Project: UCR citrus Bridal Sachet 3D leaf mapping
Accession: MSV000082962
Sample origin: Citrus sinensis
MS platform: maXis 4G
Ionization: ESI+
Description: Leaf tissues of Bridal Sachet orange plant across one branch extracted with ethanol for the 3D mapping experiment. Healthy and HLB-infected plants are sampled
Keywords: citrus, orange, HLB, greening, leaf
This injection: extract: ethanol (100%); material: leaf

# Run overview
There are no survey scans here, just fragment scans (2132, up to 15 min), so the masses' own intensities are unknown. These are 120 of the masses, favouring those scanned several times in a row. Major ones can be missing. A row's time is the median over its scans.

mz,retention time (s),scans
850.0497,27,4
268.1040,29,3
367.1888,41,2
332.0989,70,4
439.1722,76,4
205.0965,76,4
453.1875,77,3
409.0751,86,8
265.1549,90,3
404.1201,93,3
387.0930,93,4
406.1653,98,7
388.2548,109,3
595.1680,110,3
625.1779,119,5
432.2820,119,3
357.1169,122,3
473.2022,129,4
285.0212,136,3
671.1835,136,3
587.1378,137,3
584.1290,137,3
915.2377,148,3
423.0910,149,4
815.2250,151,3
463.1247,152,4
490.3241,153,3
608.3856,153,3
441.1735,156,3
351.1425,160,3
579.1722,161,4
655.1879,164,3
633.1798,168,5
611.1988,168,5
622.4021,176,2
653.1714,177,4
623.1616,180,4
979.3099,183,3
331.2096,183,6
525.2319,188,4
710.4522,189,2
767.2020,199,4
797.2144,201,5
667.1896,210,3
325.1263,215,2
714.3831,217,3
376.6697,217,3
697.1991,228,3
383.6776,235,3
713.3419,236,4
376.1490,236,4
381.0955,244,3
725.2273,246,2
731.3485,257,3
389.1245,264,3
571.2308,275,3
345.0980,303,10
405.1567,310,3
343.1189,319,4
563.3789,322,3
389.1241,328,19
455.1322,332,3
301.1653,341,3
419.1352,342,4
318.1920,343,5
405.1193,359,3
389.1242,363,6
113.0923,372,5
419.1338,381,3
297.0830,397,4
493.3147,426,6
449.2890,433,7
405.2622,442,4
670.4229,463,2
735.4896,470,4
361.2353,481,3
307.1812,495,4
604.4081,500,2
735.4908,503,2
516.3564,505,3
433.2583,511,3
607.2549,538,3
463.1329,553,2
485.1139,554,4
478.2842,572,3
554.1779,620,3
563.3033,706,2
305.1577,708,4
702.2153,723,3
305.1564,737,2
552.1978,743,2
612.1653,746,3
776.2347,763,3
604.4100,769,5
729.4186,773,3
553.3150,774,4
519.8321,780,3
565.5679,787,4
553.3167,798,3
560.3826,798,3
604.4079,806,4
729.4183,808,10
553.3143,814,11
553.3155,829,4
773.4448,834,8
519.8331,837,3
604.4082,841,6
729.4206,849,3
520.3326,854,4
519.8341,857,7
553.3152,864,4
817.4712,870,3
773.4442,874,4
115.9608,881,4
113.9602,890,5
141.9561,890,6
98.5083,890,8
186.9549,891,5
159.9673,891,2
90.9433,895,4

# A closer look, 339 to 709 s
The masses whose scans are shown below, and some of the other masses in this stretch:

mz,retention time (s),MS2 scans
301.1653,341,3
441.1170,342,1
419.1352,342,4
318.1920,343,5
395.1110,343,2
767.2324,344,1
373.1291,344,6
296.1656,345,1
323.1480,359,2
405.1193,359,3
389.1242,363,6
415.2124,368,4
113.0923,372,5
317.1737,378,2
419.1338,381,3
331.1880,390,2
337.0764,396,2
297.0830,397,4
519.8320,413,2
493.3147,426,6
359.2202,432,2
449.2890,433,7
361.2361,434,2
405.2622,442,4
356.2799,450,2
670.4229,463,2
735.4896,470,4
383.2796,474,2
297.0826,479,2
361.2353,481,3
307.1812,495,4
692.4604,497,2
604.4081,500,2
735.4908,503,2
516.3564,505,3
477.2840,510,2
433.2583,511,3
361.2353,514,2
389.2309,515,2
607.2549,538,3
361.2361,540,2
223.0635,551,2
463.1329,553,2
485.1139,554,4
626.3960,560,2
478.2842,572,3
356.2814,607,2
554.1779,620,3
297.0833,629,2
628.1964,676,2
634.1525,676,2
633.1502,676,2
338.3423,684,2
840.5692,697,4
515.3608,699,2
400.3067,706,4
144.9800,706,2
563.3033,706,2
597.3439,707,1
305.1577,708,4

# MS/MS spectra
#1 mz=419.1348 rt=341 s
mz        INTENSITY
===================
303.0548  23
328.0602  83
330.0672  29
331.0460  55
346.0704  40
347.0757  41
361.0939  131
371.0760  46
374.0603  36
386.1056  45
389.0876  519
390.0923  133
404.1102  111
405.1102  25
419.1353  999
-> Tentatively 7-Hydroxy-3,3',4',5,6,8-hexamethoxyflavone, COc1ccc(-c2oc3c(OC)c(O)c(OC)c(OC)c3c(=O)c2OC)cc1OC or a related isomer (C21H22O9, [M+H]+).
Peak formulas, by exact mass: 419.1353 C21H23O9+ (precursor) | 389.0876 C19H17O9+ (C2H6 lost) | 371.0760 C19H15O8+ | 361.0939 C18H17O8+ (C3H6O lost) | 347.0757 C17H15O8+ (C4H8O lost) | 331.0460 C16H11O8+ (C5H12O lost)

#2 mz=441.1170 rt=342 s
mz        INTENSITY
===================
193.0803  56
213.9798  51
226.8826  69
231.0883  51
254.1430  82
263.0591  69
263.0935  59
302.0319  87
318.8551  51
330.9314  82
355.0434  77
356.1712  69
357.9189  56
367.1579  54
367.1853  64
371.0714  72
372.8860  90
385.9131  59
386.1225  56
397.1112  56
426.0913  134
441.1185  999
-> Elutes with scan 1, and the two masses fit one molecule, C21H22O9, as [M+H]+ there and [M+Na]+ here. So this ion is probably C21H22NaO9+.

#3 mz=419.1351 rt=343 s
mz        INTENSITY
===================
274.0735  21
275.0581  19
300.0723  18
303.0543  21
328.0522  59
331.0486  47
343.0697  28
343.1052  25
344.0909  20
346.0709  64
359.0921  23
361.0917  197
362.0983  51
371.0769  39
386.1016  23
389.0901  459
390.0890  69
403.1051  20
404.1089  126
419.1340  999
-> Composition C21H23O9+; not identified further. A better scan would help confirm this.

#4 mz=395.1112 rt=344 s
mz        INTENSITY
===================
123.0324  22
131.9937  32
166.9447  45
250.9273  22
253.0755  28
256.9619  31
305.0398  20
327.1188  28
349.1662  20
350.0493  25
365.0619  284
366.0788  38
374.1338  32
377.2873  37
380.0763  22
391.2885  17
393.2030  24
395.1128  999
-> Best ion formula, uncertain: C20H20NaO7+.
Peak formulas, by exact mass: 395.1128 C20H20NaO7+ (precursor) | 365.0619 C18H14NaO7+ (C2H6 lost) | 305.0398 C16H10NaO5+ (C4H10O2 lost)

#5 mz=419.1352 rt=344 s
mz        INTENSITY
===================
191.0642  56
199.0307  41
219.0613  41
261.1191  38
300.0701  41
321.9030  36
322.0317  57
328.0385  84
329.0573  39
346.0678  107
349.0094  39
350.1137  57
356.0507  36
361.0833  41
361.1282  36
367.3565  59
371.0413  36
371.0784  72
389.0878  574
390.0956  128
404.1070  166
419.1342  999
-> Likely formula C21H22O9 ([M+H]+, ion C21H23O9+). Class: Flavonoids.
Peak formulas, by exact mass: 419.1342 C21H23O9+ (precursor) | 389.0878 C19H17O9+ (C2H6 lost) | 361.1282 C19H21O7+ (C2H2O2 lost)

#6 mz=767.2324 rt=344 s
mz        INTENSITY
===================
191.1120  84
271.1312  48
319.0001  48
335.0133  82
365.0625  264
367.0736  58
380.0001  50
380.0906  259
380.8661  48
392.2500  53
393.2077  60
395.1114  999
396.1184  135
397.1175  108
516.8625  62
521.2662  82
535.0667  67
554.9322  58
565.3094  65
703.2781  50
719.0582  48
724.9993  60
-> Best ion formula, uncertain: C40H40NaO14+.
Peak formulas, by exact mass: 535.0667 C28H16NaO10+

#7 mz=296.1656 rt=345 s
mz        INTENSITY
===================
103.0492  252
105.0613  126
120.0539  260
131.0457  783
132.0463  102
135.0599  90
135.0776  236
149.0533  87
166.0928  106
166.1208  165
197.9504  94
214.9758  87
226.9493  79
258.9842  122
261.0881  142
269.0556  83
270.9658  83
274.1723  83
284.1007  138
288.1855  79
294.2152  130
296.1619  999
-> Best ion formula, uncertain: C19H22NO2+. A better scan would help confirm this. Much of the strong signal is not assigned to this ion.

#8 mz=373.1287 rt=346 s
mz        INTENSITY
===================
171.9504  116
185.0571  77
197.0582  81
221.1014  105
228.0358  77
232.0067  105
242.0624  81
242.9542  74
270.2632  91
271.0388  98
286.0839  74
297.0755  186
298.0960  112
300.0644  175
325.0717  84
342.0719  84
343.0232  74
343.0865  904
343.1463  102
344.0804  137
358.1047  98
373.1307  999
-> Likely formula C20H20O7 ([M+H]+, ion C20H21O7+). Much of the strong signal is not assigned to this ion.

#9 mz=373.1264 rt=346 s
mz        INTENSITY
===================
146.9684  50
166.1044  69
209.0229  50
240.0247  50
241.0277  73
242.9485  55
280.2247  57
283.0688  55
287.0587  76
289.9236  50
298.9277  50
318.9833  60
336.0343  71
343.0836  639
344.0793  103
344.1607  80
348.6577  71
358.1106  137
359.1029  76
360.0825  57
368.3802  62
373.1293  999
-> Best ion formula, uncertain: C20H21O7+.

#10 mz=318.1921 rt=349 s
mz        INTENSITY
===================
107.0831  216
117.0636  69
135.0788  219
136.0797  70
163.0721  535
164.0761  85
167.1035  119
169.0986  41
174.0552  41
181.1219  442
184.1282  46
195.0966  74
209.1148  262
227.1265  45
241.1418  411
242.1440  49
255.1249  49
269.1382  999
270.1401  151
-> Likely formula C15H24O6 ([M+NH4]+, ion C15H28NO6+). A better scan would help confirm this.
Peak formulas, by exact mass: 269.1382 C14H21O5+ | 241.1418 C13H21O4+ (C2H7NO2 lost) | 227.1265 C12H19O4+ (C3H9NO2 lost) | 209.1148 C12H17O3+ | 181.1219 C11H17O2+ (C4H11NO4 lost) | 174.0552 C10H8NO2+ | 135.0788 C9H11O+

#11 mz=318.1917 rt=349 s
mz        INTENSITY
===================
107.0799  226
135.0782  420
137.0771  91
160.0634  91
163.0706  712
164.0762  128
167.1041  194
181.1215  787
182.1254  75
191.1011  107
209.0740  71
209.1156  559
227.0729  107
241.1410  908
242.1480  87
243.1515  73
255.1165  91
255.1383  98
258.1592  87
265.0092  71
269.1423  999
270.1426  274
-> Composition C15H28NO6+; not identified further. A better scan would help confirm this. Much of the strong signal is not assigned to this ion.

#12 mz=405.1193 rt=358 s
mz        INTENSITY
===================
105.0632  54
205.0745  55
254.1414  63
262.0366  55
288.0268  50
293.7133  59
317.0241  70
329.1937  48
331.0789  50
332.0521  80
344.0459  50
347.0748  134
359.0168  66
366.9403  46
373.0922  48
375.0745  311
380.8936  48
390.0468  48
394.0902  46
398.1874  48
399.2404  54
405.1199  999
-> Composition C20H21O9+; not identified further. A better scan would help confirm this.

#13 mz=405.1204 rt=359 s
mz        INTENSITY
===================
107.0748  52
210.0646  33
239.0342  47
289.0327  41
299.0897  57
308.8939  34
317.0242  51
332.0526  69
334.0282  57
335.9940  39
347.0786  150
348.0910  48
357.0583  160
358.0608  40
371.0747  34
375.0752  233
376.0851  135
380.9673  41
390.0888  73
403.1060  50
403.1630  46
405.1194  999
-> Composition C20H21O9+; not identified further. A better scan would help confirm this.

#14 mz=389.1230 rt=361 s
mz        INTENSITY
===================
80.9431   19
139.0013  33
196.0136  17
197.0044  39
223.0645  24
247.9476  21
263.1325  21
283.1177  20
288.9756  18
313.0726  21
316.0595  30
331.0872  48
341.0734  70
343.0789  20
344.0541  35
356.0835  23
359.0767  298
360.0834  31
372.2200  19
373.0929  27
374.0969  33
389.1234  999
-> Likely formula C20H20O8 ([M+H]+, ion C20H21O8+).
Peak formulas, by exact mass: 389.1234 C20H21O8+ (precursor) | 373.0929 C19H17O8+ (CH4 lost) | 359.0767 C18H15O8+ (C2H6 lost) | 343.0789 C18H15O7+ (C2H6O lost)

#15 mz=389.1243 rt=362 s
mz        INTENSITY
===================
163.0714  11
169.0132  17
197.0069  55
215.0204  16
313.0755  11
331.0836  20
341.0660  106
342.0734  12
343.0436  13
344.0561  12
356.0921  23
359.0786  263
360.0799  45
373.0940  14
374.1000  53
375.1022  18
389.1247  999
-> Composition C20H21O8+; not identified further.

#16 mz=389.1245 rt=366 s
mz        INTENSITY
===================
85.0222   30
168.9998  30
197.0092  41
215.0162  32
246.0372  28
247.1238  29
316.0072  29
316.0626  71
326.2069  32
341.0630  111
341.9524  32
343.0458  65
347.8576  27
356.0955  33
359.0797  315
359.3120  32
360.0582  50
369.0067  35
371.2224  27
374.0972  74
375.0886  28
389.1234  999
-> Likely formula C20H20O8 ([M+H]+, ion C20H21O8+).

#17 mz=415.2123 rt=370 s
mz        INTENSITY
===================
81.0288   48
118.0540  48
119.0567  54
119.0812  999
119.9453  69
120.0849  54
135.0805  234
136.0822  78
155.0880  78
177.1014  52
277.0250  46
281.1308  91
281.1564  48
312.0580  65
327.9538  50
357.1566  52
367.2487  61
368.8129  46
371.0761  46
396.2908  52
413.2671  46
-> Likely formula C24H30O6 ([M+H]+, ion C24H31O6+). Much of the strong signal is not assigned to this ion.

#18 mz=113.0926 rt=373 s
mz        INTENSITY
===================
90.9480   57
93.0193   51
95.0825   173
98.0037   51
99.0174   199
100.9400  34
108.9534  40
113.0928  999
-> Neutral losses: H2O to 95.0825. No confident formula. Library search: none.

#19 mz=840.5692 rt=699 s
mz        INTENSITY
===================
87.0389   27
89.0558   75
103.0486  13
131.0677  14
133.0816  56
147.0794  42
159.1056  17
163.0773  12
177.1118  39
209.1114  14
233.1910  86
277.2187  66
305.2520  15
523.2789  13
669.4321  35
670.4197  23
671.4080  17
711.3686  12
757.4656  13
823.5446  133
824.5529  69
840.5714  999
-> Composition C42H82NO15+; not identified further. A better scan would help confirm this.
Peak formulas, by exact mass: 840.5714 C42H82NO15+ (precursor) | 823.5446 C42H79O15+ (NH3 lost) | 233.1910 C16H25O+ | 177.1118 C8H17O4+ | 147.0794 C10H11O+

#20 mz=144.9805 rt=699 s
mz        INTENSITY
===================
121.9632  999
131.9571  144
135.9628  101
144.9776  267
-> Best ion formula, uncertain: C2H7ClO3P+. A better scan would help confirm this. Much of the strong signal is not assigned to this ion.

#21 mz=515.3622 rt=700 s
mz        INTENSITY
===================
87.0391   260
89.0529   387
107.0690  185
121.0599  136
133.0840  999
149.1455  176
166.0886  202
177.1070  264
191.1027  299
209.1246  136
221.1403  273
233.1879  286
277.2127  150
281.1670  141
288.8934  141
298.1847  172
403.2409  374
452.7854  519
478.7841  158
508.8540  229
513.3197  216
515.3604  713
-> Best ion formula, uncertain: C28H51O8+. A better scan would help confirm this. Much of the strong signal is not assigned to this ion.

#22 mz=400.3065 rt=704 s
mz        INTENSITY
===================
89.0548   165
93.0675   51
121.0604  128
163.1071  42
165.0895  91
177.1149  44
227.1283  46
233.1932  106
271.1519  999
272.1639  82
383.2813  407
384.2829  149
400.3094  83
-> Tentatively Triton X-45(n=4), CC(C)(C)CC(C)(C)c1ccc(OCCOCCOCCOCCO)cc1 (C22H38O5, [M+NH4]+). A better scan would help confirm this.
Structure candidates for C22H38O5 [M+NH4]+, most likely first: 0.52 Triton X-45(n=4), CC(C)(C)CC(C)(C)c1ccc(OCCOCCOCCOCCO)cc1 | 0.48 not listed
Peak formulas, by exact mass: 383.2813 C22H39O5+ (NH3 lost) | 271.1519 C14H23O5+ (C8H19N lost) | 227.1283 C12H19O4+ (C10H23NO lost) | 165.0895 C10H13O2+

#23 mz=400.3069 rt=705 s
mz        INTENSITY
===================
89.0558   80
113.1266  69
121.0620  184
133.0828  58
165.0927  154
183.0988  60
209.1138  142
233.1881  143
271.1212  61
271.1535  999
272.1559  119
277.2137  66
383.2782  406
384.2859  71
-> Tentatively Triton X-45(n=4), CC(C)(C)CC(C)(C)c1ccc(OCCOCCOCCOCCO)cc1 (C22H38O5, [M+NH4]+). A better scan would help confirm this.
Structure candidates for C22H38O5 [M+NH4]+, most likely first: 0.52 Triton X-45(n=4), CC(C)(C)CC(C)(C)c1ccc(OCCOCCOCCOCCO)cc1 | 0.48 not listed
Peak formulas, by exact mass: 383.2782 C22H39O5+ (NH3 lost) | 271.1535 C14H23O5+ (C8H19N lost)

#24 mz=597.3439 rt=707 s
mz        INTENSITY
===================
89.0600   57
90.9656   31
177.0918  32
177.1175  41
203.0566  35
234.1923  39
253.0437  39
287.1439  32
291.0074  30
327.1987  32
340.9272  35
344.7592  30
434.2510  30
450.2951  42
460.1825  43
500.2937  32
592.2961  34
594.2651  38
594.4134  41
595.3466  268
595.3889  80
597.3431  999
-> Best ion formula, uncertain: C30H54KO9+. Another ion of the same compound would help confirm this.

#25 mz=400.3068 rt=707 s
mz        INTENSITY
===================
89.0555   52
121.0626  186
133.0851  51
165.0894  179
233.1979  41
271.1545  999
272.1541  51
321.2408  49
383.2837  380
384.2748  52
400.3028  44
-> Tentatively Triton X-45(n=4), CC(C)(C)CC(C)(C)c1ccc(OCCOCCOCCOCCO)cc1 (C22H38O5, [M+NH4]+). A better scan would help confirm this.
Structure candidates for C22H38O5 [M+NH4]+, most likely first: 0.65 Triton X-45(n=4), CC(C)(C)CC(C)(C)c1ccc(OCCOCCOCCOCCO)cc1 | 0.35 not listed
Peak formulas, by exact mass: 400.3028 C22H42NO5+ (precursor) | 384.2748 C21H38NO5+ (CH4 lost) | 321.2408 C20H33O3+ | 271.1545 C14H23O5+ (C8H19N lost) | 165.0894 C10H13O2+

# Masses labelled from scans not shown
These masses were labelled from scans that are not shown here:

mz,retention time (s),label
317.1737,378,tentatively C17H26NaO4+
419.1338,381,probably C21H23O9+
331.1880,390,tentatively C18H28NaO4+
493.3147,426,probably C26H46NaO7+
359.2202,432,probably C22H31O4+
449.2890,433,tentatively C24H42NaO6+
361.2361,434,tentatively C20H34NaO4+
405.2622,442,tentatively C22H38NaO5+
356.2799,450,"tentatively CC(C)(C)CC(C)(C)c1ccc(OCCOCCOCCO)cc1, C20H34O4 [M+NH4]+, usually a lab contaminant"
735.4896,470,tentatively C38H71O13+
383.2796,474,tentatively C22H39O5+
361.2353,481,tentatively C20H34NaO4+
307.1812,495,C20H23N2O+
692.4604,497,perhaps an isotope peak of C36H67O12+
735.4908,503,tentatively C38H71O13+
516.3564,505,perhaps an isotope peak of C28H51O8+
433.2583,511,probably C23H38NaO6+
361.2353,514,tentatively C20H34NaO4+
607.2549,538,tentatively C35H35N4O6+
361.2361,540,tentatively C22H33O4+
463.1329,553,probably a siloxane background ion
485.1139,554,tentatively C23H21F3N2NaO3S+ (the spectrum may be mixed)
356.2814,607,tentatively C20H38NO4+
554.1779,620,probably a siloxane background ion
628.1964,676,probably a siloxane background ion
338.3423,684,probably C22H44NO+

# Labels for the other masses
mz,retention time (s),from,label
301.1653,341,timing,probably [M+H]+ of the molecule that gives 318.1920 (C15H24O6)
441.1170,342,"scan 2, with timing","probably [M+Na]+ of the molecule that gives 419.1352 (tentatively 7-Hydroxy-3,3',4',5,6,8-hexamethoxyflavone or an isomer)"
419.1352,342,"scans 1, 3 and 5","tentatively 7-Hydroxy-3,3',4',5,6,8-hexamethoxyflavone or an isomer, C21H22O9 [M+H]+"
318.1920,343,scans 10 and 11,probably C15H24O6 [M+NH4]+
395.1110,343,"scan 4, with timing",probably [M+Na]+ of the molecule that gives 373.1291 (C20H20O7)
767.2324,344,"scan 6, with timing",probably [2M+Na]+ of the molecule that gives 373.1291 (C20H20O7)
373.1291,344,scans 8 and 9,probably C20H20O7 [M+H]+ (the spectrum may be mixed)
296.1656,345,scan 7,tentatively C19H22NO2+ (the spectrum may be mixed)
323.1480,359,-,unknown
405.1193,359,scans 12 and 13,probably C20H21O9+
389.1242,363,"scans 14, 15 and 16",probably C20H20O8 [M+H]+
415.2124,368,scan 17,probably C24H30O6 [M+H]+ (the spectrum may be mixed)
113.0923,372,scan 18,unknown
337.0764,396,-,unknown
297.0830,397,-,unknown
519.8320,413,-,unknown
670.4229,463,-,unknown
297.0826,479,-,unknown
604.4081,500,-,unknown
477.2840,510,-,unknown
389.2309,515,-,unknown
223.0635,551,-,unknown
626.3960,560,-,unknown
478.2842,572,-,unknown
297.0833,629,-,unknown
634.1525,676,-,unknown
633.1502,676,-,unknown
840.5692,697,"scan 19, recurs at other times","probably C42H82NO15+ (perhaps background, or a peak's tail)"
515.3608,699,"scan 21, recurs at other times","tentatively C28H51O8+ (the spectrum may be mixed) (perhaps background, or a peak's tail)"
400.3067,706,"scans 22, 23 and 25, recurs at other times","tentatively Triton X-45(n=4), C22H38O5 [M+NH4]+, usually a lab contaminant (perhaps background, or a peak's tail)"
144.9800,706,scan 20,tentatively C2H7ClO3P+ (the spectrum may be mixed)
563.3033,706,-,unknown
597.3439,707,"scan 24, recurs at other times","tentatively C30H54KO9+ (perhaps background, or a peak's tail)"
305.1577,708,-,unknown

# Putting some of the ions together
- At 342 s, 2 masses probably come from one molecule, tentatively 7-Hydroxy-3,3',4',5,6,8-hexamethoxyflavone or an isomer (C21H22O9): 419.1352 [M+H]+ and 441.1170 [M+Na]+.
- At 343 s, 2 masses probably come from one molecule, C15H24O6: 318.1920 [M+NH4]+ and 301.1653 [M+H]+.
- At 344 s, 3 masses probably come from one molecule, C20H20O7: 373.1291 [M+H]+, 395.1110 [M+Na]+ and 767.2324 [2M+Na]+.